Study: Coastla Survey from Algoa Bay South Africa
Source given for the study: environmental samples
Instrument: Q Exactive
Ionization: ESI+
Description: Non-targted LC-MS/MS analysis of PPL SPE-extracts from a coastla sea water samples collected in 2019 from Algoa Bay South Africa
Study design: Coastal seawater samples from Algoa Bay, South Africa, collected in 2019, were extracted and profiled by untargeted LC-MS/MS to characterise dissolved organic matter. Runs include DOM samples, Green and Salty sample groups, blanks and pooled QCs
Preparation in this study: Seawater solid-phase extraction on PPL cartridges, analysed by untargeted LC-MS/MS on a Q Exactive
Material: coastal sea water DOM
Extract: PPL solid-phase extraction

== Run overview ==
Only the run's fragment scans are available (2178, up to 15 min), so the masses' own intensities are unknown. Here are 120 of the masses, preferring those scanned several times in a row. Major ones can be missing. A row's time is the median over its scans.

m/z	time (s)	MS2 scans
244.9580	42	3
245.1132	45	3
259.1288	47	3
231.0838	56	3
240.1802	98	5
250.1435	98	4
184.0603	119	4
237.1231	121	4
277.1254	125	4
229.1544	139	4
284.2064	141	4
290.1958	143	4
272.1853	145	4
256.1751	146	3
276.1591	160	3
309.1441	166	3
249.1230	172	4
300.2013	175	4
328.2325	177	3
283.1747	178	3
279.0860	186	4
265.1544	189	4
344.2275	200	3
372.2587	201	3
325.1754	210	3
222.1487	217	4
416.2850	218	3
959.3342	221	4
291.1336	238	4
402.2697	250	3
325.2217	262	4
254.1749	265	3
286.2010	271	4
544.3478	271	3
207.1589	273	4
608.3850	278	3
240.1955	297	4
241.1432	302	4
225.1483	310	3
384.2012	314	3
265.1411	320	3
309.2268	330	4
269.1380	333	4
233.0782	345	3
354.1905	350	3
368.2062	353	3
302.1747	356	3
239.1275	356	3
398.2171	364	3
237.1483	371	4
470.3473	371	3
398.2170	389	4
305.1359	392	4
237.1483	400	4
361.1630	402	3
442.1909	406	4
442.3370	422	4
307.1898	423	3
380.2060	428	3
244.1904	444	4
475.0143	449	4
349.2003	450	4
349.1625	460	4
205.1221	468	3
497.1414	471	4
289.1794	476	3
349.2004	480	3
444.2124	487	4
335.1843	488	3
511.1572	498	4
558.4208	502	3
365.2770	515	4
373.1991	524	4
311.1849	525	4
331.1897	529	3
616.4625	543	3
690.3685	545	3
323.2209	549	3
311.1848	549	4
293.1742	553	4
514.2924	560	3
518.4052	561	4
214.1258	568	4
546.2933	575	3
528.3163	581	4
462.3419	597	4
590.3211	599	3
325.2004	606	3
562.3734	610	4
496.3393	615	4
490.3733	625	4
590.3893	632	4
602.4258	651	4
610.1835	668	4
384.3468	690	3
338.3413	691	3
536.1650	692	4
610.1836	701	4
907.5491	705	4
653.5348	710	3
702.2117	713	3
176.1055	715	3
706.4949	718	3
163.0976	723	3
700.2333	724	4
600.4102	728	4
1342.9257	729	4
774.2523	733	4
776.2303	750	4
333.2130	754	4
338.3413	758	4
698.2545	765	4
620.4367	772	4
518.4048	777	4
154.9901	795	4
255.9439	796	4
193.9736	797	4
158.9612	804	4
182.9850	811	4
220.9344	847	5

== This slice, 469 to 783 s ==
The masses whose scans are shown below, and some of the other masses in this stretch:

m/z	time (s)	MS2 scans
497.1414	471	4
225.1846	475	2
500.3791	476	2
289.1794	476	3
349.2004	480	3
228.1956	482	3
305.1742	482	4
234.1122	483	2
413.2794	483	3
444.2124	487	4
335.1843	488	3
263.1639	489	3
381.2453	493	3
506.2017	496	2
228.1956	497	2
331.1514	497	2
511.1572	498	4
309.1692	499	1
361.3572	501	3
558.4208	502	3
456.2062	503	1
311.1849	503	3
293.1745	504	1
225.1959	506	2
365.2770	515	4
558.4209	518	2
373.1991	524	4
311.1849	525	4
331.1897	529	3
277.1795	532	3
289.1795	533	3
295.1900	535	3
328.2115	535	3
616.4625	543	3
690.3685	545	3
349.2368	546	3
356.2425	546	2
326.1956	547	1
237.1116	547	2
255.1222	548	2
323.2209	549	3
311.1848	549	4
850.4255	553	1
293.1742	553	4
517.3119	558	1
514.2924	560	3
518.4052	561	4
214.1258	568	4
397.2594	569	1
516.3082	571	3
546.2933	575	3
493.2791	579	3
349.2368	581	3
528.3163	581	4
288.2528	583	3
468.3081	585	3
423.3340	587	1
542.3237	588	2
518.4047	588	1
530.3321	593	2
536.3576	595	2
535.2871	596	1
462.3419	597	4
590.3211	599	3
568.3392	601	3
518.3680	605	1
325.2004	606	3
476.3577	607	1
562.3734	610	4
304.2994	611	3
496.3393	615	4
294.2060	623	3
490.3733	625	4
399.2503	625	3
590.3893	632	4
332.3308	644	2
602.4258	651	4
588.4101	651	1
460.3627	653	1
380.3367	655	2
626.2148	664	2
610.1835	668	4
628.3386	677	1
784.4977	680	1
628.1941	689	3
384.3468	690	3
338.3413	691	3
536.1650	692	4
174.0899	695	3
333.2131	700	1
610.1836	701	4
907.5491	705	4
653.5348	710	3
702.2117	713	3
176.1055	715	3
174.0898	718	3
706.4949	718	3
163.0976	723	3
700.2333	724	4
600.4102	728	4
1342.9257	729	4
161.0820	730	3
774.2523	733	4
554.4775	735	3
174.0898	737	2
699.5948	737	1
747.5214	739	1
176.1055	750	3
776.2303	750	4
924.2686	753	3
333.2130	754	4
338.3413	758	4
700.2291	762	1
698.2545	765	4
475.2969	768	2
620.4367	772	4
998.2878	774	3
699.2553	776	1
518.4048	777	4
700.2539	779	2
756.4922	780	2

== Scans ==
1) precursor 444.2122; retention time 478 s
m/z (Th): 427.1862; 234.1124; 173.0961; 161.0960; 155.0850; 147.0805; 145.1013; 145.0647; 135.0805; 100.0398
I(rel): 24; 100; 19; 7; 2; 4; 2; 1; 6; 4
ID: Ion formula C23H30N3O6+; adduct and structure open. Class: Benzene and substituted derivatives.
Peak formulas, by exact mass:
427.1862: C23H27N2O6+
234.1124: C13H16NO3+
173.0961: C12H13O+
161.0960: C11H13O+
147.0805: C10H11O+
135.0805: C9H11O+

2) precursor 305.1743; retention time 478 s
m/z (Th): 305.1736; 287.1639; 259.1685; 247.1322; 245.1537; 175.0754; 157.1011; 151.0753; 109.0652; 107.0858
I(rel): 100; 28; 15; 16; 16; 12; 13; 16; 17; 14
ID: Ion formula C18H25O4+; adduct and structure open.
Peak formulas, by exact mass:
305.1736: C18H25O4+ (precursor)
287.1639: C18H23O3+
245.1537: C16H21O2+
175.0754: C11H11O2+
157.1011: C12H13+
151.0753: C9H11O2+
109.0652: C7H9O+
107.0858: C8H11+

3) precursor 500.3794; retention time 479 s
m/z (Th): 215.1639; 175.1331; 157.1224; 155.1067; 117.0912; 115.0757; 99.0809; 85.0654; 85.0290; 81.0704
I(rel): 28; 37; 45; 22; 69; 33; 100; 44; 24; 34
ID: Likely formula C24H50O9 ([M+NH4]+, ion C24H54NO9+). Class: Organooxygen compounds.
Peak formulas, by exact mass:
215.1639: C12H23O3+
175.1331: C9H19O3+
157.1224: C9H17O2+
155.1067: C9H15O2+
117.0912: C6H13O2+
115.0757: C6H11O2+
99.0809: C6H11O+
85.0654: C5H9O+
85.0290: C4H5O2+
81.0704: C6H9+
Candidates for C24H50O9 [M+NH4]+, with the chance of each:
PPG (8), CC(O)COC(C)COC(C)COC(C)COC(C)COC(C)COC(C)COC(C)CO: 13%
OCCCOCCCOCCCOCCCOCCCOCCCOCCCOCCCO: 6%
something else: 81%

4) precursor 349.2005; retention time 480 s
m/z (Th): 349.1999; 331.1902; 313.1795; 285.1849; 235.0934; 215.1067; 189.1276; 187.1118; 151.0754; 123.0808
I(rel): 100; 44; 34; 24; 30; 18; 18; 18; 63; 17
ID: Ion formula C20H29O5+; adduct and structure open.
Peak formulas, by exact mass:
349.1999: C20H29O5+ (precursor)
331.1902: C20H27O4+
313.1795: C20H25O3+
285.1849: C19H25O2+
215.1067: C14H15O2+
189.1276: C13H17O+
187.1118: C13H15O+
151.0754: C9H11O2+
123.0808: C8H11O+

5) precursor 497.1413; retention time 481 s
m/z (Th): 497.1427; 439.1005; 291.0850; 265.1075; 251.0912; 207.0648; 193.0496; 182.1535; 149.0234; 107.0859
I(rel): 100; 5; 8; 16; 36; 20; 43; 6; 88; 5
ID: Likely formula C24H26O10 ([M+Na]+, ion C24H26NaO10+).
Peak formulas, by exact mass:
497.1427: C24H26NaO10+ (precursor)
439.1005: C21H20NaO9+
291.0850: C13H16NaO6+
265.1075: C14H17O5+
251.0912: C13H15O5+
207.0648: C11H11O4+
193.0496: C10H9O4+
149.0234: C8H5O3+
107.0859: C8H11+

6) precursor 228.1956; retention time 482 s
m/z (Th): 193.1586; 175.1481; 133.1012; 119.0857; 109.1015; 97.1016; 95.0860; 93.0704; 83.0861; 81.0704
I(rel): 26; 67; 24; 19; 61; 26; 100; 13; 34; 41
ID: Ion formula C13H26NO2+; adduct and structure open. Class: Fatty Acyls.
Peak formulas, by exact mass:
193.1586: C13H21O+
175.1481: C13H19+
133.1012: C10H13+
119.0857: C9H11+
109.1015: C8H13+
97.1016: C7H13+
95.0860: C7H11+
93.0704: C7H9+
83.0861: C6H11+
81.0704: C6H9+

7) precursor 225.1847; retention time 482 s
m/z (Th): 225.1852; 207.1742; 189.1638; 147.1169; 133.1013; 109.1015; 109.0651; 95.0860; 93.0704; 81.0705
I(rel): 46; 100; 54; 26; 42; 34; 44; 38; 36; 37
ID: Ion formula C14H25O2+; adduct and structure open.
Peak formulas, by exact mass:
225.1852: C14H25O2+ (precursor)
207.1742: C14H23O+
189.1638: C14H21+
147.1169: C11H15+
109.1015: C8H13+
109.0651: C7H9O+
95.0860: C7H11+
93.0704: C7H9+
81.0705: C6H9+

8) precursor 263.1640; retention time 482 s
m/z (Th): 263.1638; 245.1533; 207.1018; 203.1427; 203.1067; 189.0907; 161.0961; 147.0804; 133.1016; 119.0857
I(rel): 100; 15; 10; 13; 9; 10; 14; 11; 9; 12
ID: Ion formula C16H23O3+; adduct and structure open.
Peak formulas, by exact mass:
263.1638: C16H23O3+ (precursor)
245.1533: C16H21O2+
207.1018: C12H15O3+
203.1427: C14H19O+
203.1067: C13H15O2+
189.0907: C12H13O2+
161.0961: C11H13O+
147.0804: C10H11O+
133.1016: C10H13+
119.0857: C9H11+

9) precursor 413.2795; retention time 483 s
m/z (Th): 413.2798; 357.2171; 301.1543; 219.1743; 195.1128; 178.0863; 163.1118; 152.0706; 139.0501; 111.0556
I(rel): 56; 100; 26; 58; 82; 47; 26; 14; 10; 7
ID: Likely formula C25H36N2O3 ([M+H]+, ion C25H37N2O3+).
Peak formulas, by exact mass:
413.2798: C25H37N2O3+ (precursor)
357.2171: C21H29N2O3+
301.1543: C17H21N2O3+
219.1743: C15H23O+
195.1128: C10H15N2O2+
178.0863: C10H12NO2+
163.1118: C11H15O+
152.0706: C8H10NO2+
139.0501: C6H7N2O2+
111.0556: C5H7N2O+

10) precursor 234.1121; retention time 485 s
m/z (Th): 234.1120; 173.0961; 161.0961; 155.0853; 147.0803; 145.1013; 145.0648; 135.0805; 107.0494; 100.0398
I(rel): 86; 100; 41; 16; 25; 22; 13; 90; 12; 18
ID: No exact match. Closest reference: Metaxalone, Cc1cc(C)cc(OCC2CNC(=O)O2)c1 ([M+H]+ 222.1125), shifted by +12.0000 (+C). Formula C13H15NO3, [M+H]+. The scaffold is a hypothesis.
Peak formulas, by exact mass:
234.1120: C13H16NO3+ (precursor)
173.0961: C12H13O+
161.0961: C11H13O+
155.0853: C12H11+
147.0803: C10H11O+
145.1013: C11H13+
145.0648: C10H9O+
135.0805: C9H11O+
107.0494: C7H7O+
100.0398: C4H6NO2+

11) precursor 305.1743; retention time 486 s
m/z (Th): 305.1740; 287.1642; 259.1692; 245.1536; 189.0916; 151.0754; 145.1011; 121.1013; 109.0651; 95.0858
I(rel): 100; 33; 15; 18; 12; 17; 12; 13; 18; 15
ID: Ion formula C18H25O4+; adduct and structure open.
Peak formulas, by exact mass:
305.1740: C18H25O4+ (precursor)
287.1642: C18H23O3+
259.1692: C17H23O2+
245.1536: C16H21O2+
189.0916: C12H13O2+
151.0754: C9H11O2+
145.1011: C11H13+
121.1013: C9H13+
109.0651: C7H9O+
95.0858: C7H11+

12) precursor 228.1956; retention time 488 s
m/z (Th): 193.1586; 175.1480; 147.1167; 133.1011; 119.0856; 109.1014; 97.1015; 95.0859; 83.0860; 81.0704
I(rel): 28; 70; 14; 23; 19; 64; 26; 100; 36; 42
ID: Ion formula C13H26NO2+; adduct and structure open. Class: Fatty Acyls.
Peak formulas, by exact mass:
193.1586: C13H21O+
175.1480: C13H19+
147.1167: C11H15+
133.1011: C10H13+
119.0856: C9H11+
109.1014: C8H13+
97.1015: C7H13+
95.0859: C7H11+
83.0860: C6H11+
81.0704: C6H9+

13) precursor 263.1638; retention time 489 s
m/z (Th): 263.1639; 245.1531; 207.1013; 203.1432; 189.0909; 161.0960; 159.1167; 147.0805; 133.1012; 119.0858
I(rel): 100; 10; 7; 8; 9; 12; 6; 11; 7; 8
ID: Ion formula C16H23O3+; adduct and structure open.
Peak formulas, by exact mass:
263.1639: C16H23O3+ (precursor)
207.1013: C12H15O3+
203.1432: C14H19O+
189.0909: C12H13O2+
161.0960: C11H13O+
159.1167: C12H15+
147.0805: C10H11O+
133.1012: C10H13+
119.0858: C9H11+

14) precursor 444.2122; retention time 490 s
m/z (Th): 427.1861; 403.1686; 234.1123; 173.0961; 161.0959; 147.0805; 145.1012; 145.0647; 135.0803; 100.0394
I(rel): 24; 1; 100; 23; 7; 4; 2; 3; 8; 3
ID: Ion formula C23H30N3O6+; adduct and structure open. Class: Benzene and substituted derivatives.
Peak formulas, by exact mass:
427.1861: C23H27N2O6+
234.1123: C13H16NO3+
173.0961: C12H13O+
161.0959: C11H13O+
135.0803: C9H11O+

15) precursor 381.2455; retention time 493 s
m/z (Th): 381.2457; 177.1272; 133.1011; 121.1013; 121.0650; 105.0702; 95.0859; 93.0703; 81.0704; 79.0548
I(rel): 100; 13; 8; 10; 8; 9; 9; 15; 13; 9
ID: Level 4: C22H37O3S+.
Peak formulas, by exact mass:
381.2457: C22H37O3S+ (precursor)
177.1272: C12H17O+
133.1011: C10H13+
121.1013: C9H13+
121.0650: C8H9O+
105.0702: C8H9+
95.0859: C7H11+
93.0703: C7H9+
81.0704: C6H9+
79.0548: C6H7+

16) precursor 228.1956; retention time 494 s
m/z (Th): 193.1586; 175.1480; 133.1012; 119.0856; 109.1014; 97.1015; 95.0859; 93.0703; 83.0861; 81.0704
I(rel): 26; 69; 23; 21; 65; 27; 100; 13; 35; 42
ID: Ion formula C13H26NO2+; adduct and structure open. Class: Fatty Acyls.
Peak formulas, by exact mass:
193.1586: C13H21O+
175.1480: C13H19+
133.1012: C10H13+
119.0856: C9H11+
109.1014: C8H13+
97.1015: C7H13+
95.0859: C7H11+
93.0703: C7H9+
83.0861: C6H11+
81.0704: C6H9+

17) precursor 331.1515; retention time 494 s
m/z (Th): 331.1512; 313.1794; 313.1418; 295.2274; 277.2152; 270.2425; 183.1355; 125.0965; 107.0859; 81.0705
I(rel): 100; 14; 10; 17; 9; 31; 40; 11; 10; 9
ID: Likely formula C17H24O5 ([M+Na]+, ion C17H24NaO5+). Class: Benzene and substituted derivatives.
Peak formulas, by exact mass:
331.1512: C17H24NaO5+ (precursor)
313.1418: C17H22NaO4+
183.1355: C9H20NaO2+
125.0965: C8H13O+
107.0859: C8H11+
81.0705: C6H9+

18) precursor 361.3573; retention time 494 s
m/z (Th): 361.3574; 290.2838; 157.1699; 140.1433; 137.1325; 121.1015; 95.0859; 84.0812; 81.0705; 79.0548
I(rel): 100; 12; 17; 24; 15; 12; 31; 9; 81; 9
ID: Likely formula C24H44N2 ([M+H]+, ion C24H45N2+).
Peak formulas, by exact mass:
361.3574: C24H45N2+ (precursor)
157.1699: C9H21N2+
140.1433: C9H18N+
137.1325: C10H17+
121.1015: C9H13+
95.0859: C7H11+
84.0812: C5H10N+
81.0705: C6H9+
79.0548: C6H7+
Candidates for C24H44N2 [M+H]+, with the chance of each:
CC(C)=CCCC(C)=CCCC(C)=CCN(CC=C(C)C)CCCCN (in silico): 21%
something else: 79%

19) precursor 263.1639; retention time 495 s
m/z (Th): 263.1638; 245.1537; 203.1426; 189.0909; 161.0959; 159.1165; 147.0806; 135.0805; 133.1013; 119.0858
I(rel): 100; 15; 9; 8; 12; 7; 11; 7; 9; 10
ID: Ion formula C16H23O3+; adduct and structure open.
Peak formulas, by exact mass:
263.1638: C16H23O3+ (precursor)
245.1537: C16H21O2+
203.1426: C14H19O+
189.0909: C12H13O2+
161.0959: C11H13O+
159.1165: C12H15+
147.0806: C10H11O+
135.0805: C9H11O+
133.1013: C10H13+
119.0858: C9H11+

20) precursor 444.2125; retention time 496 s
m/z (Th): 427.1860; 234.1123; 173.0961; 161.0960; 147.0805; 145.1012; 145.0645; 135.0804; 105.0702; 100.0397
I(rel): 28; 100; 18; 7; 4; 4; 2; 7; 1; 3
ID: Ion formula C23H30N3O6+; adduct and structure open. Class: Benzene and substituted derivatives.
Peak formulas, by exact mass:
427.1860: C23H27N2O6+
234.1123: C13H16NO3+
173.0961: C12H13O+
161.0960: C11H13O+
147.0805: C10H11O+
135.0804: C9H11O+

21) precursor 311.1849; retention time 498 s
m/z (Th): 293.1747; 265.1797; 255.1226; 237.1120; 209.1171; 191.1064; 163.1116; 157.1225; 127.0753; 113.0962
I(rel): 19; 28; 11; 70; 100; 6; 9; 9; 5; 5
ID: Ion formula C17H27O5+; adduct and structure open.
Peak formulas, by exact mass:
293.1747: C17H25O4+
265.1797: C16H25O3+
255.1226: C13H19O5+
237.1120: C13H17O4+
209.1171: C12H17O3+
191.1064: C12H15O2+
163.1116: C11H15O+
157.1225: C9H17O2+
127.0753: C7H11O2+
113.0962: C7H13O+

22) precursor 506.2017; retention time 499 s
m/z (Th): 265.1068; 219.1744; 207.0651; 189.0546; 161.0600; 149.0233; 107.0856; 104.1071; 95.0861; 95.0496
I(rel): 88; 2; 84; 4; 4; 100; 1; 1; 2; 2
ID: Likely formula C25H28O10 ([M+NH4]+, ion C25H32NO10+). Class: Carboxylic acids and derivatives.
Peak formulas, by exact mass:
265.1068: C14H17O5+
207.0651: C11H11O4+
189.0546: C11H9O3+
161.0600: C10H9O2+
149.0233: C8H5O3+
Candidates for C25H28O10 [M+NH4]+, with the chance of each:
CC(O)COC(=O)c1ccc(C(=O)OCC(C)OC(=O)c2ccc(C(=O)OCC(C)O)cc2)cc1: 6%
CC(O)COC(=O)c1ccccc1C(=O)OCC(C)OC(=O)c1ccccc1C(=O)OCC(C)O (in silico): 4%
something else: 90%

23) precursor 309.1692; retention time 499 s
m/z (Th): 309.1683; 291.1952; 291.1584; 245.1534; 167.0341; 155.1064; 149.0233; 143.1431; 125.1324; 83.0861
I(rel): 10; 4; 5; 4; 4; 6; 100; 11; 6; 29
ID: Appears at about the same time as scan 17, and the two masses fit one molecule, C17H24O5, as [M+Na]+ there and [M+H]+ here. [M+H]+ of C17H24O5; a weak lead is Mono-hydroxy-isononyl phthalate, CC(O)CCC(C)CCCOC(=O)c1ccccc1C(=O)O or something close to it.
Peak formulas, by exact mass:
309.1683: C17H25O5+ (precursor)
167.0341: C8H7O4+
155.1064: C9H15O2+
149.0233: C8H5O3+
143.1431: C9H19O+
125.1324: C9H17+
83.0861: C6H11+
Candidates for C17H24O5 [M+H]+, with the chance of each:
Mono-hydroxy-isononyl phthalate, CC(O)CCC(C)CCCOC(=O)c1ccccc1C(=O)O: 29%
something else: 71%

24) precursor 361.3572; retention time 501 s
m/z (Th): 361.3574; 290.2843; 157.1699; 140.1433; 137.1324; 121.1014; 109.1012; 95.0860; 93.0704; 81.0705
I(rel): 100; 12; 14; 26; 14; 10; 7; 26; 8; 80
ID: Likely formula C24H44N2 ([M+H]+, ion C24H45N2+).
Peak formulas, by exact mass:
361.3574: C24H45N2+ (precursor)
290.2843: C20H36N+
157.1699: C9H21N2+
140.1433: C9H18N+
137.1324: C10H17+
121.1014: C9H13+
109.1012: C8H13+
95.0860: C7H11+
93.0704: C7H9+
81.0705: C6H9+
Candidates for C24H44N2 [M+H]+, with the chance of each:
CC(C)=CCCC(C)=CCCC(C)=CCN(CC=C(C)C)CCCCN (in silico): 21%
something else: 79%

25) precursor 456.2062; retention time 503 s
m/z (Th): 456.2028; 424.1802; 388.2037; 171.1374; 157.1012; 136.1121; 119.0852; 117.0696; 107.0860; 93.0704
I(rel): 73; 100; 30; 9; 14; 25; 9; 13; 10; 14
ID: Low-mass fragments fit 157.1012 C12H13+, 136.1121 C9H14N+, 107.0860 C8H11+, 93.0704 C7H9+.

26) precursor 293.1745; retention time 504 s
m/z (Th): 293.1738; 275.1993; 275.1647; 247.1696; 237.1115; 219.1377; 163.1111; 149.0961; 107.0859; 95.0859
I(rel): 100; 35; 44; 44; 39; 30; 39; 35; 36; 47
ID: Ion formula C17H25O4+; adduct and structure open.
Peak formulas, by exact mass:
293.1738: C17H25O4+ (precursor)
275.1647: C17H23O3+
247.1696: C16H23O2+
219.1377: C14H19O2+
163.1111: C11H15O+
149.0961: C10H13O+
107.0859: C8H11+
95.0859: C7H11+

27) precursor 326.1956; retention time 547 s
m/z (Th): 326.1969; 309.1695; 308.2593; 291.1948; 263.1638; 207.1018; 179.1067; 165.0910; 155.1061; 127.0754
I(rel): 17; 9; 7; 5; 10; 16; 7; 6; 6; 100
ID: Likely formula C17H24O5 ([M+NH4]+, ion C17H28NO5+).
Peak formulas, by exact mass:
326.1969: C17H28NO5+ (precursor)
309.1695: C17H25O5+
263.1638: C16H23O3+
207.1018: C12H15O3+
179.1067: C11H15O2+
165.0910: C10H13O2+
155.1061: C9H15O2+
127.0754: C7H11O2+

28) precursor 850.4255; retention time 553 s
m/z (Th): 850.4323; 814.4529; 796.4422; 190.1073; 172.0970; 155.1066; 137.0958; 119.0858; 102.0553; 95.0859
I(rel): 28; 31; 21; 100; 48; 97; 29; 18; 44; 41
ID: Mass differences fit HCl to 814.4529. Low-mass fragments fit 172.0970 C8H14NO3+, 155.1066 C9H15O2+, 119.0858 C9H11+, 102.0553 C4H8NO2+, 95.0859 C7H11+.

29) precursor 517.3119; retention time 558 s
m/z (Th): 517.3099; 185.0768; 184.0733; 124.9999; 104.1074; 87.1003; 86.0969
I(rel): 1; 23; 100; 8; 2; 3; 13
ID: Best ion formula, uncertain: C26H47NO7P+. What was isolated is the M+1 isotope of that ion.

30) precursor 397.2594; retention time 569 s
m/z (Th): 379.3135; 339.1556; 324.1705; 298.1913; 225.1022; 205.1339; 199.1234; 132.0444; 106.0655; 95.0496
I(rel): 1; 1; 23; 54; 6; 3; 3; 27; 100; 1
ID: [M+H]+ of C23H32N4O2; best candidate, uncertain: CCCCNC(=O)Nc1ccc(Cc2ccc(NC(=O)NCCCC)cc2)cc1.
Peak formulas, by exact mass:
324.1705: C19H22N3O2+
298.1913: C18H24N3O+
225.1022: C14H13N2O+
132.0444: C8H6NO+
106.0655: C7H8N+
Candidates for C23H32N4O2 [M+H]+, with the chance of each:
CCCCNC(=O)Nc1ccc(Cc2ccc(NC(=O)NCCCC)cc2)cc1: 52%
CC(C)CNC(=O)Nc1ccc(Cc2ccc(NC(=O)NCC(C)C)cc2)cc1: 13%
something else: 35%

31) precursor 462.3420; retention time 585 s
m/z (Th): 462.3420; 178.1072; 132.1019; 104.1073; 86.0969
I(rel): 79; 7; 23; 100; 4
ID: [M+H]+ of C24H47NO7; a weak lead is LDGCC 14:0, CCCCCCCCCCCCCC(=O)OCC(O)COC(OCC[N+](C)(C)C)C(=O)[O-] or something close to it.
Peak formulas, by exact mass:
462.3420: C24H48NO7+ (precursor)
178.1072: C7H16NO4+
132.1019: C6H14NO2+
104.1073: C5H14NO+

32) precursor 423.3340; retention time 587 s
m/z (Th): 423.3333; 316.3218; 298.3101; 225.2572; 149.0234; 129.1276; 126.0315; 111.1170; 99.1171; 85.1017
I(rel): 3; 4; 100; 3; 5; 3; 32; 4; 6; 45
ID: Low-mass fragments fit 99.1171 C7H15+, 85.1017 C6H13+.

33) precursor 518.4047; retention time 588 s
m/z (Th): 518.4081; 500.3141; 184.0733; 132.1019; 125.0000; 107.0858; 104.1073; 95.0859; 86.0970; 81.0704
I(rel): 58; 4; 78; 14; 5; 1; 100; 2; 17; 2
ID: Low-mass fragments fit 132.1019 C6H14NO2+, 104.1073 C5H14NO+, 86.0970 C5H12N+. Commonly read as 104.1073 (choline), though other structures fit.

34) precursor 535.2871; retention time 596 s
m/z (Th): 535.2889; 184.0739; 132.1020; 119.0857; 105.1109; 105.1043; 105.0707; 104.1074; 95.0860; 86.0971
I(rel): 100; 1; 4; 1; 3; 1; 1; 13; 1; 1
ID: Ion formula C27H44NaO9+; adduct and structure open. Another ion of the same compound would help confirm this.

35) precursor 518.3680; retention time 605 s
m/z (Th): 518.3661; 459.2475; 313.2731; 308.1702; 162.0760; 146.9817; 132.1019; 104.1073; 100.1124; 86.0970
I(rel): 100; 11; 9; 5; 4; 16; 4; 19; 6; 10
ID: Low-mass fragments fit 132.1019 C6H14NO2+, 104.1073 C5H14NO+, 100.1124 C6H14N+, 86.0970 C5H12N+. Commonly read as 104.1073 (choline), though other structures fit.

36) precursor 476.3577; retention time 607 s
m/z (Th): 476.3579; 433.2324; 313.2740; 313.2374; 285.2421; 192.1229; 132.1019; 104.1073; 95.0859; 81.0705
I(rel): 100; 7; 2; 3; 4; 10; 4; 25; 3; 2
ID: Best ion formula, uncertain: C25H50NO7+.
Peak formulas, by exact mass:
476.3579: C25H50NO7+ (precursor)
313.2740: C19H37O3+
313.2374: C18H33O4+
285.2421: C17H33O3+
192.1229: C8H18NO4+
132.1019: C6H14NO2+
104.1073: C5H14NO+
95.0859: C7H11+
81.0705: C6H9+
Candidates for C25H49NO7 [M+H]+, with the chance of each:
CCCCCCCCCCCCCC(=O)OCC(O)COCC(OCC[N+](C)(C)C)C(=O)[O-] (in silico): 15%
something else: 85%

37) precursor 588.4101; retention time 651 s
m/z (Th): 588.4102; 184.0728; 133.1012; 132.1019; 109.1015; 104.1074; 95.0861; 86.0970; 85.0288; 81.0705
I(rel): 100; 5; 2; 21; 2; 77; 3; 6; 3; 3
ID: Low-mass fragments fit 132.1019 C6H14NO2+, 104.1074 C5H14NO+, 86.0970 C5H12N+. Commonly read as 104.1074 (choline), though other structures fit. Candidate ion formulas, none certain: C31H58NO9+, score 0.77.

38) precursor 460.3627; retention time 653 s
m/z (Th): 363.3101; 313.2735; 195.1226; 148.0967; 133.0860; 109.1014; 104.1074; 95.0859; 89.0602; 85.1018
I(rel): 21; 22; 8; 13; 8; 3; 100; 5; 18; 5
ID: Candidate ion formulas, none certain: C25H50NO6+, score 0.86. If C25H50NO6+: fragments: 363.3101 C20H43O5+, 313.2735 C19H37O3+, 195.1226 C8H19O5+, 95.0859 C7H11+, 85.1018 C6H13+.

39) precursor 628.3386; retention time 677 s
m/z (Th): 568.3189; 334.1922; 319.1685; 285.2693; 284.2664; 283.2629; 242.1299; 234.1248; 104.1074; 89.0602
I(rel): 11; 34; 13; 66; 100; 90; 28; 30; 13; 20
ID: Mass differences fit C2H4O2 to 568.3189. Low-mass fragments fit 104.1074 C5H14NO+, 89.0602 C4H9O2+. Commonly read as 89.0602 (polyethylene glycol unit), though other structures fit.

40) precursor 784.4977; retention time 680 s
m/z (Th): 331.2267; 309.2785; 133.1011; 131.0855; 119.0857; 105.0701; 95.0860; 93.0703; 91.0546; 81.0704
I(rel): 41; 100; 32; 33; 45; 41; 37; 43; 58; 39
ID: Low-mass fragments fit 133.1011 C10H13+, 131.0855 C10H11+, 119.0857 C9H11+, 105.0701 C8H9+, 95.0860 C7H11+, 93.0703 C7H9+, 91.0546 C7H7+, 81.0704 C6H9+. Commonly read as 91.0546 (benzyl or tropylium), though other structures fit.

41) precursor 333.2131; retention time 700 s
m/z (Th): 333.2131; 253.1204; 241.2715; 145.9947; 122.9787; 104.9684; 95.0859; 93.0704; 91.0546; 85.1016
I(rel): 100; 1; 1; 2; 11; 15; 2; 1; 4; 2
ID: Low-mass fragments fit 95.0859 C7H11+, 93.0704 C7H9+, 91.0546 C7H7+, 85.1016 C6H13+. Commonly read as 91.0546 (benzyl or tropylium), though other structures fit.

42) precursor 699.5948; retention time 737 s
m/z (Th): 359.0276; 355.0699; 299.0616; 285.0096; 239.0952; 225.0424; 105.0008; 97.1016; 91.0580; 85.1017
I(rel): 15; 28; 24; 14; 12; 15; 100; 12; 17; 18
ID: Low-mass fragments fit 97.1016 C7H13+, 85.1017 C6H13+.

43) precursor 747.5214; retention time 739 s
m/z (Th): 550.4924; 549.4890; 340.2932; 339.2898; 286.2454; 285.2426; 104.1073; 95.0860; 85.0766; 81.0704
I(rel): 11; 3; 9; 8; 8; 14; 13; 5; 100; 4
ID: Low-mass fragments fit 104.1073 C5H14NO+, 95.0860 C7H11+, 85.0766 C4H9N2+.

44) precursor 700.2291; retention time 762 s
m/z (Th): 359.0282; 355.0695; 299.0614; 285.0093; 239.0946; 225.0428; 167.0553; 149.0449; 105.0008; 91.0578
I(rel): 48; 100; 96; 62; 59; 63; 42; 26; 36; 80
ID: Low-mass fragments fit 149.0449 C5H9O5+.

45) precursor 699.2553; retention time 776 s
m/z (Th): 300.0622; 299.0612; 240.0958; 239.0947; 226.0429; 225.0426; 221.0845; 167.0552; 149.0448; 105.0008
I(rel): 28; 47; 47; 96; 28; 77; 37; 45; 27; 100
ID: Low-mass fragments fit 149.0448 C5H9O5+.

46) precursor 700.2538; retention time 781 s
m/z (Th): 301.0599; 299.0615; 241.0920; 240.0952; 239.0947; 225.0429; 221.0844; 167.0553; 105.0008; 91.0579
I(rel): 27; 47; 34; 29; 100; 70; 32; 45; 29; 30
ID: Reads as siloxane background ion. This scan alone may not settle the call.

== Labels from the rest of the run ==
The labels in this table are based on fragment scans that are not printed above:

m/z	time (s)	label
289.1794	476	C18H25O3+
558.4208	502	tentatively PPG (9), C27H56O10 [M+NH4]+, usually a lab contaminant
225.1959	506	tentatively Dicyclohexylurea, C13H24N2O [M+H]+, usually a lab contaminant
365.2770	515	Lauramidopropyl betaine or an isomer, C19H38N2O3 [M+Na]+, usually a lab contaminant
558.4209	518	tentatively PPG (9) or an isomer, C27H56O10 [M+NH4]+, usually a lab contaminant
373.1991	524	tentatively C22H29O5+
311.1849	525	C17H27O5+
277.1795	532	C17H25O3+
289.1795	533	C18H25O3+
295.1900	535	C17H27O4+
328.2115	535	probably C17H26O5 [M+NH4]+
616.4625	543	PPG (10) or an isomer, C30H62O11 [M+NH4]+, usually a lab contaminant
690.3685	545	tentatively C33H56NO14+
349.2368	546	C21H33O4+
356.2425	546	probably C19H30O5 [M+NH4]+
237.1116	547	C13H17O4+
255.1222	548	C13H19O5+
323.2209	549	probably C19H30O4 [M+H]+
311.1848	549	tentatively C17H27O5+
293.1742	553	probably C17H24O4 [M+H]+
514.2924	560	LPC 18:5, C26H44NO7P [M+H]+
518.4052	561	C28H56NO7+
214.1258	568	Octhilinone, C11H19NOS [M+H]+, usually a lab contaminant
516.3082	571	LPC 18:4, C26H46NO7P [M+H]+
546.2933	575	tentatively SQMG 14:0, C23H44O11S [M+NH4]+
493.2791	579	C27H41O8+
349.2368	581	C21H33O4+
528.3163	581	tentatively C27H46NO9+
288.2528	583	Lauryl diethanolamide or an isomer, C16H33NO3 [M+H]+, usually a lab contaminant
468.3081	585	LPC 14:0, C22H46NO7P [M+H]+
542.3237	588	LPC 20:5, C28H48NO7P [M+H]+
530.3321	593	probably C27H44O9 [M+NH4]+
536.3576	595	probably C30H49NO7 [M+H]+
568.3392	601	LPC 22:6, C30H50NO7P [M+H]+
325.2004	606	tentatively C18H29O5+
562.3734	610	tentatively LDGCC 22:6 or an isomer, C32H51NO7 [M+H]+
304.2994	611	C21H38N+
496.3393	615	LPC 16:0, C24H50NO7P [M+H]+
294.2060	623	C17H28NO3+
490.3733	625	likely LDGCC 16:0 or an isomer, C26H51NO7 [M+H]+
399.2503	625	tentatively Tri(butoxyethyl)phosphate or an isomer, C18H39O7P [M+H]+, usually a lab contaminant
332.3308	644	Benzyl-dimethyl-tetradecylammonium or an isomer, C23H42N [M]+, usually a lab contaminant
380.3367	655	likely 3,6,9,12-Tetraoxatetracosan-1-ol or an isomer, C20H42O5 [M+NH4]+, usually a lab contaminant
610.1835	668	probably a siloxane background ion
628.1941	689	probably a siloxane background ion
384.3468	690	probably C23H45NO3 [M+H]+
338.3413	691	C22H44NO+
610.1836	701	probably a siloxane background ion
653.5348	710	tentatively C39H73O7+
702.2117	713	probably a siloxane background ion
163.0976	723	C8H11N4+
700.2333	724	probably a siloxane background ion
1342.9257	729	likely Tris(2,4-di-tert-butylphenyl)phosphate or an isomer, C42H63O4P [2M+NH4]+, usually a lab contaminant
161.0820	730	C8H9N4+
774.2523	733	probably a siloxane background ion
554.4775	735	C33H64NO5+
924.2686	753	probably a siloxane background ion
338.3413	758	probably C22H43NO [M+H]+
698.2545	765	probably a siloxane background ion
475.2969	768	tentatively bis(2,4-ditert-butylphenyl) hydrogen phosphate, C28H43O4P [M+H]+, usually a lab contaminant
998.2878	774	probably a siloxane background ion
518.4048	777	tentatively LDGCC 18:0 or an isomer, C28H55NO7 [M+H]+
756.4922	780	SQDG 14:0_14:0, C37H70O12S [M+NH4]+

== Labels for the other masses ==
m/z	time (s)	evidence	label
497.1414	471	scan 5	probably C24H26O10 [M+Na]+
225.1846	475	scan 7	C14H25O2+
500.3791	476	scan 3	probably C24H50O9 [M+NH4]+
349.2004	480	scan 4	C20H29O5+
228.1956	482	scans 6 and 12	C13H26NO2+
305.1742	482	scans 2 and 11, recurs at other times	C18H25O4+ (perhaps background, or a peak's tail)
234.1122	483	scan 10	probably C13H15NO3 [M+H]+
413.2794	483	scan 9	probably C25H36N2O3 [M+H]+
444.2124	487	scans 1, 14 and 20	C23H30N3O6+
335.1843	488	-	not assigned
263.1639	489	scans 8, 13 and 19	C16H23O3+
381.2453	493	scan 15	C22H37O3S+
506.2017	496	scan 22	probably C25H28O10 [M+NH4]+
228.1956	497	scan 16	C13H26NO2+
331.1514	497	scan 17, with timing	probably [M+Na]+ of the molecule that gives 309.1692 (tentatively Mono-hydroxy-isononyl phthalate or an isomer), usually a lab contaminant
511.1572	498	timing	probably [M+Na]+ of the molecule that gives 506.2017 (C25H28O10)
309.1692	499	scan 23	tentatively Mono-hydroxy-isononyl phthalate or an isomer, C17H24O5 [M+H]+, usually a lab contaminant
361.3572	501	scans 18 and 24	probably C24H44N2 [M+H]+
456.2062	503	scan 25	not assigned
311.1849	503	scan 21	C17H27O5+
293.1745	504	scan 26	C17H25O4+
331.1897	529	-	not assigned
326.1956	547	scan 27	probably C17H24O5 [M+NH4]+
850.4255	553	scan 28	not assigned
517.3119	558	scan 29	perhaps an isotope peak of C26H47NO7P+
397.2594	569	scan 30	tentatively CCCCNC(=O)Nc1ccc(Cc2ccc(NC(=O)NCCCC)cc2)cc1, C23H32N4O2 [M+H]+, usually a lab contaminant
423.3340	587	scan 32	not assigned
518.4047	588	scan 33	not assigned
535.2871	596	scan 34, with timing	probably [M+Na]+ of the molecule that gives 530.3321 (C27H44O9)
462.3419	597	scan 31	tentatively LDGCC 14:0 or an isomer, C24H47NO7 [M+H]+
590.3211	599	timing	probably [M+Na]+ of the molecule that gives 568.3392 (LPC 22:6)
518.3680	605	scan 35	not assigned
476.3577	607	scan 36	tentatively C25H50NO7+
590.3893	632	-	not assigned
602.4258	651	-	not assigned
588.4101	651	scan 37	not assigned
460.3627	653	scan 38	not assigned
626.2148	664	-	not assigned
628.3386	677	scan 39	not assigned
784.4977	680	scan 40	not assigned
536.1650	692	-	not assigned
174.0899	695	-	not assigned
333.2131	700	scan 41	not assigned
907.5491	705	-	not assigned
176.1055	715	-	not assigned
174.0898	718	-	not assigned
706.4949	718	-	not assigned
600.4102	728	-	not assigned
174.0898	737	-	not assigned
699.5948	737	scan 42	not assigned
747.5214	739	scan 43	not assigned
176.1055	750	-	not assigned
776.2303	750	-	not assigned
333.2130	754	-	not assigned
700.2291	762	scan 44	not assigned
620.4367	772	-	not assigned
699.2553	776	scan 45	not assigned
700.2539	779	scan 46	probably a siloxane background ion

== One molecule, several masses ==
- At 496 s, 2 masses probably come from one molecule, C25H28O10: 506.2017 [M+NH4]+ and 511.1572 [M+Na]+.
- At 499 s, 2 masses probably come from one molecule, tentatively Mono-hydroxy-isononyl phthalate or an isomer (C17H24O5), usually a lab contaminant: 309.1692 [M+H]+ and 331.1514 [M+Na]+.
- At 593 s, 2 masses probably come from one molecule, C27H44O9: 530.3321 [M+NH4]+ and 535.2871 [M+Na]+.
- At 601 s, 2 masses probably come from one molecule, LPC 22:6 (C30H50NO7P): 568.3392 [M+H]+ and 590.3211 [M+Na]+.